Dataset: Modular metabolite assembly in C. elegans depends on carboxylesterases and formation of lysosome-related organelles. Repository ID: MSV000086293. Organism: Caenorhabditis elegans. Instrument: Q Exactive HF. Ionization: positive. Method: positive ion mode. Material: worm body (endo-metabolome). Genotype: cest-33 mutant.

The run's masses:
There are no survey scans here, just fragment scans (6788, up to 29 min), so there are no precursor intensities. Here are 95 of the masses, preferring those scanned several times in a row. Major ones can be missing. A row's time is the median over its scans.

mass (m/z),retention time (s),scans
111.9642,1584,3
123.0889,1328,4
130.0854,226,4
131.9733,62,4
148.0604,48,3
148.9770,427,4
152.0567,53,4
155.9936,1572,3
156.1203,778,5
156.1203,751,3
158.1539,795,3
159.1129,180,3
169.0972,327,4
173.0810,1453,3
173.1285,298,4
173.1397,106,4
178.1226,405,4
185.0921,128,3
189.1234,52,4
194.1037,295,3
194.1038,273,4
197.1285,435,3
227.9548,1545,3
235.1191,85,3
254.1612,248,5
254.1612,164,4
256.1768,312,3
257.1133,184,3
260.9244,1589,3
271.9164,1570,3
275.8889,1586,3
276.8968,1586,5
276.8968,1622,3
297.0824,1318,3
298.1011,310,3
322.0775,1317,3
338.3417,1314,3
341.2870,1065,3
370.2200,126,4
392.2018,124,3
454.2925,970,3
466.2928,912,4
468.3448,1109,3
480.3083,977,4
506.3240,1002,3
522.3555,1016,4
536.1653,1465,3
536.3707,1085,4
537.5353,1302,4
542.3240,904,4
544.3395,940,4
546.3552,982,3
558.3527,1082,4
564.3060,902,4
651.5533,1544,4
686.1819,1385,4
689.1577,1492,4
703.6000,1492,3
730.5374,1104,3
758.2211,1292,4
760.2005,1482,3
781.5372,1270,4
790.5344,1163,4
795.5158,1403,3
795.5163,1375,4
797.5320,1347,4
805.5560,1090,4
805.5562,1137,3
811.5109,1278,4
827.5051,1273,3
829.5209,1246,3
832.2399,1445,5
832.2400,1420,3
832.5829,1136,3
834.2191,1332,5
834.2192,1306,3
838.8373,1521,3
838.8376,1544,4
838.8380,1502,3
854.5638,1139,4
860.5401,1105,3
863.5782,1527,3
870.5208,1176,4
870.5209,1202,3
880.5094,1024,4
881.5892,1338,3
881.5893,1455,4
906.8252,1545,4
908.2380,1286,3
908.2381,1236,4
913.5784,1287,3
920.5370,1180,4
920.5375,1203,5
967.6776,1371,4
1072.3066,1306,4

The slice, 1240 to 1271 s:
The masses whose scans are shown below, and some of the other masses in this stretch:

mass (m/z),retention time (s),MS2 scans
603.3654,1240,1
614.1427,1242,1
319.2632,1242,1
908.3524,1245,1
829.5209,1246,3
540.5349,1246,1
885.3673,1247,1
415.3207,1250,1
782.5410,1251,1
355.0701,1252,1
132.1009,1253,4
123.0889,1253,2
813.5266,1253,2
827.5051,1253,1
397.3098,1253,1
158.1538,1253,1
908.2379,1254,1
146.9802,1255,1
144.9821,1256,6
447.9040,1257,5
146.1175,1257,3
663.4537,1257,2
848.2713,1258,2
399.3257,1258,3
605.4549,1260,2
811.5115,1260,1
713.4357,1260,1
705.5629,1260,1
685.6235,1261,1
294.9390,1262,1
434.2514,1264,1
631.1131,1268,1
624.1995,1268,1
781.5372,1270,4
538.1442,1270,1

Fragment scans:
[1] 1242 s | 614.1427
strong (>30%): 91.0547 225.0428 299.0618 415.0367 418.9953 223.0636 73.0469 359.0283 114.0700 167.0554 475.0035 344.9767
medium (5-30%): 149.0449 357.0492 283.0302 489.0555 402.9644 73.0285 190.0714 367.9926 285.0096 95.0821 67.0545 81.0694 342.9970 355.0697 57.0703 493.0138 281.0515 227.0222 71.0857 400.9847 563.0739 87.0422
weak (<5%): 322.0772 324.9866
Likely siloxane background ion.

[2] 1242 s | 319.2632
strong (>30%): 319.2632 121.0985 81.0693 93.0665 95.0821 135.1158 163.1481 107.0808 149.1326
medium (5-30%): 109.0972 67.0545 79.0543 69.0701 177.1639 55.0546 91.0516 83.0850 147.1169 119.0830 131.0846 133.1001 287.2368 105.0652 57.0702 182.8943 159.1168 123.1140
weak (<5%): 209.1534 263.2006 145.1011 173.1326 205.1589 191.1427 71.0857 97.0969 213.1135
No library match. Formula: undetermined. By mass alone: 135.1158 C10H15+, 133.1001 C10H13+, 131.0846 C10H11+, 107.0808 C3H11N2O2+, 105.0652 C3H9N2O2+, 83.0850 C6H11+, 81.0693 C6H9+.

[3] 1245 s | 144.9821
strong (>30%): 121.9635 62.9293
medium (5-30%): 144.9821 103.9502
Likely inorganic or metal-containing ion.

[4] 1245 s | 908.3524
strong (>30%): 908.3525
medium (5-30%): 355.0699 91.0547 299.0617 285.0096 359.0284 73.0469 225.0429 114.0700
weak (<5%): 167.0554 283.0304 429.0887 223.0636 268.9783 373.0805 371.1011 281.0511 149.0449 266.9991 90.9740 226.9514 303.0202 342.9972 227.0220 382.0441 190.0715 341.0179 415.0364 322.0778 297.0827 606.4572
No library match. Formula: undetermined. By mass alone: 167.0554 C6H7N4O2+, 149.0449 C6H5N4O+.

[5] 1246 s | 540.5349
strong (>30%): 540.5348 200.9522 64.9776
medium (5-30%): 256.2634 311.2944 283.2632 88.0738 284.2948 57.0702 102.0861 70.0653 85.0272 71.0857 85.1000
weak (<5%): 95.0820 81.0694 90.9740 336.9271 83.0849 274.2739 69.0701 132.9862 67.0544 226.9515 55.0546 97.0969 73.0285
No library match. Formula: undetermined. By mass alone: 83.0849 C6H11+, 81.0694 C6H9+.

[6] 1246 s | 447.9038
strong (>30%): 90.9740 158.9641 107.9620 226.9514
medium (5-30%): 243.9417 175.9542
Likely inorganic or metal-containing ion.

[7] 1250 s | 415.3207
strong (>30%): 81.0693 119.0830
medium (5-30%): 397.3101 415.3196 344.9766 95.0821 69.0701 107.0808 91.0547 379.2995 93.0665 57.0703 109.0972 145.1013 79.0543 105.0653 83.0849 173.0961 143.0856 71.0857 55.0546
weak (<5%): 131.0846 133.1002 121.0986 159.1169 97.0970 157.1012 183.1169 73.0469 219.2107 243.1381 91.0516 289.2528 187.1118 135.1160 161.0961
Best ion formula, uncertain: C27H43O3+. This ion alone may not settle the call.
Peak assignments:
  m/z 55.0546 C4H7+
  m/z 57.0703 C4H9+
  m/z 69.0701 C5H9+
  m/z 71.0857 C5H11+
  m/z 79.0543 C6H7+
  m/z 81.0693 C6H9+
  m/z 83.0849 C6H11+
  m/z 131.0846 C10H11+
  m/z 133.1002 C10H13+
  m/z 415.3196 precursor

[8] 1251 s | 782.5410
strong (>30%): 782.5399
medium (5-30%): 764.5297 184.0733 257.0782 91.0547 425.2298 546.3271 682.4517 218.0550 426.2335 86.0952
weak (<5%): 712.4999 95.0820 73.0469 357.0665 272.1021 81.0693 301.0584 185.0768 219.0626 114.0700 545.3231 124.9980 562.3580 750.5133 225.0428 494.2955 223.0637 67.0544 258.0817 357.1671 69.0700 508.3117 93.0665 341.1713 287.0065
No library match. Formula: undetermined. By mass alone: 81.0693 C6H9+.

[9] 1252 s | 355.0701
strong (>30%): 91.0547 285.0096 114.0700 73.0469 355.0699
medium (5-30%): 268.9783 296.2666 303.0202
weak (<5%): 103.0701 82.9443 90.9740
Likely siloxane background ion.

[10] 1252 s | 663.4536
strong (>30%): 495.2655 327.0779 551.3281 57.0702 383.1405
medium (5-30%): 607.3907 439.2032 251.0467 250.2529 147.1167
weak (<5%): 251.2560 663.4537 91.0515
Best ion formula, uncertain: C42H64O4P+. This spectrum alone may not be enough to confirm it.

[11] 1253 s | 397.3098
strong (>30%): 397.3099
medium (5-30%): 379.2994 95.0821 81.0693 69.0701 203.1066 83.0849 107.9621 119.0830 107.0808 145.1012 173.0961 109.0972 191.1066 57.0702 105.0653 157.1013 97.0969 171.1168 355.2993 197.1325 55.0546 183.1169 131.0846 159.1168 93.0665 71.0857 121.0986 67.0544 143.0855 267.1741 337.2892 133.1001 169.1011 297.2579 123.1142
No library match. Formula: undetermined. By mass alone: 133.1001 C10H13+, 131.0846 C10H11+, 107.0808 C3H11N2O2+, 105.0653 C3H9N2O2+, 83.0849 C6H11+, 81.0693 C6H9+.

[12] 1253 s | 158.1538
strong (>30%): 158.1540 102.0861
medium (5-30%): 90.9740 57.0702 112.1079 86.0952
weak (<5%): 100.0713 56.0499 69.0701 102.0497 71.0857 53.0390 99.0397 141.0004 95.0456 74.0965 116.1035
Likely formula C9H19NO ([M+H]+, ion C9H20NO+).

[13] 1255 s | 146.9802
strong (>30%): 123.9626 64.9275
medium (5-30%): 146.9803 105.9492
Likely magnesium adduct ion: MgC2H4N2O2Cl+.

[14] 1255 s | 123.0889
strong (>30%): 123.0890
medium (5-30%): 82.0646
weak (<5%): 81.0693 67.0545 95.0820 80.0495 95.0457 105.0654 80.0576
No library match. Formula: undetermined.

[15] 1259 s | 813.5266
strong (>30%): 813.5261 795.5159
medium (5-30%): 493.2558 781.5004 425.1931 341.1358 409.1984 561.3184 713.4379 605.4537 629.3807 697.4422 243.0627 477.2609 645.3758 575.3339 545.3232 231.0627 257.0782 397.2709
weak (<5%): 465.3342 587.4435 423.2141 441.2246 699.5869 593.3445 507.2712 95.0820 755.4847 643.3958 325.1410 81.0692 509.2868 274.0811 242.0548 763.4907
Best ion formula, uncertain: C49H74NaO8+.
Peak assignments:
  m/z 81.0692 C6H9+
  m/z 231.0627 C13H11O4+
  m/z 243.0627 C14H11O4+
  m/z 257.0782 C15H13O4+
  m/z 325.1410 C20H21O4+
  m/z 341.1358 C20H21O5+
  m/z 397.2709 C26H37O3+
  m/z 409.1984 C25H29O5+
  m/z 423.2141 C26H31O5+
  m/z 425.1931 C25H29O6+
  m/z 441.2246 C26H33O6+
  m/z 465.3342 C31H45O3+
  m/z 477.2609 C30H37O5+
  m/z 493.2558 C30H37O6+
  m/z 507.2712 C31H39O6+
  m/z 509.2868 C31H41O6+
  m/z 545.3232 C35H45O5+
  m/z 561.3184 C35H45O6+
  m/z 575.3339 C36H47O6+
  m/z 587.4435 C40H59O3+
  m/z 593.3445 C36H49O7+
  m/z 605.4537 C40H61O4+
  m/z 629.3807 C40H53O6+
  m/z 643.3958 C41H55O6+
  m/z 645.3758 C40H53O7+
  m/z 813.5261 precursor

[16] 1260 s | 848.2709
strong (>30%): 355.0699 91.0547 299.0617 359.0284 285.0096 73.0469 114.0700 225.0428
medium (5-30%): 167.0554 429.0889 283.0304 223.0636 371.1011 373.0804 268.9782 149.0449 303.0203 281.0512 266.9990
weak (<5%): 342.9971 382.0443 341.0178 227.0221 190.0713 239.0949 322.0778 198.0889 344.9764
Likely siloxane background ion.

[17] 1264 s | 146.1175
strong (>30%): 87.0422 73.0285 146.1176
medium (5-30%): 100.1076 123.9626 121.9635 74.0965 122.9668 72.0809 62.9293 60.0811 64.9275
The ion is C7H16NO2+. Much of the strong signal is not assigned to this ion.

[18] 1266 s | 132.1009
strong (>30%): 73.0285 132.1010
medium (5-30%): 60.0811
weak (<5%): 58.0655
Likely formula C6H13NO2 ([M+H]+, ion C6H14NO2+).
Peak assignments:
  m/z 60.0811 C3H10N+ (C3H4O2 lost)
  m/z 73.0285 C3H5O2+ (C3H9N lost)
  m/z 132.1010 precursor

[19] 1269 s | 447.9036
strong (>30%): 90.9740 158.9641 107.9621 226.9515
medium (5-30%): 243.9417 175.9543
Likely inorganic or metal-containing ion.

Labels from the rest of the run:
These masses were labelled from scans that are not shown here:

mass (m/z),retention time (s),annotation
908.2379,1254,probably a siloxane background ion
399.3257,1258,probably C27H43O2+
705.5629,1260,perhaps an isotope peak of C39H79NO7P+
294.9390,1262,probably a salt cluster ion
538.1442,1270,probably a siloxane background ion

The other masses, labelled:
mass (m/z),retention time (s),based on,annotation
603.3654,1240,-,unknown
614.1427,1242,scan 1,probably a siloxane background ion
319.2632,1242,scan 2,unknown
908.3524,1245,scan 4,unknown
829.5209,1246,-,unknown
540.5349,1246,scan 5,unknown
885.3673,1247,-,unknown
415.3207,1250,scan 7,tentatively C27H43O3+
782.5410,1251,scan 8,unknown
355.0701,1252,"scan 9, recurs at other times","probably a siloxane background ion (perhaps background, or a peak's tail)"
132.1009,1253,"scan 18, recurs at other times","probably C6H13NO2 [M+H]+ (perhaps background, or a peak's tail)"
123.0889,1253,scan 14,unknown
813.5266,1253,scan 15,tentatively C49H74NaO8+
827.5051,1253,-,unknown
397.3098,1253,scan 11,unknown
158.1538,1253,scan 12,probably C9H19NO [M+H]+
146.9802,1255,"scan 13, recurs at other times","probably a magnesium adduct ion (perhaps background, or a peak's tail)"
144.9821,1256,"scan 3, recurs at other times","probably an inorganic or metal-containing ion (perhaps background, or a peak's tail)"
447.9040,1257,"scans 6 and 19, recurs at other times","probably an inorganic or metal-containing ion (perhaps background, or a peak's tail)"
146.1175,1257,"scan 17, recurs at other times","probably C7H16NO2+ (the spectrum may be mixed) (perhaps background, or a peak's tail)"
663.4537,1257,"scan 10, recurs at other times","tentatively C42H64O4P+ (perhaps background, or a peak's tail)"
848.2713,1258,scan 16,probably a siloxane background ion
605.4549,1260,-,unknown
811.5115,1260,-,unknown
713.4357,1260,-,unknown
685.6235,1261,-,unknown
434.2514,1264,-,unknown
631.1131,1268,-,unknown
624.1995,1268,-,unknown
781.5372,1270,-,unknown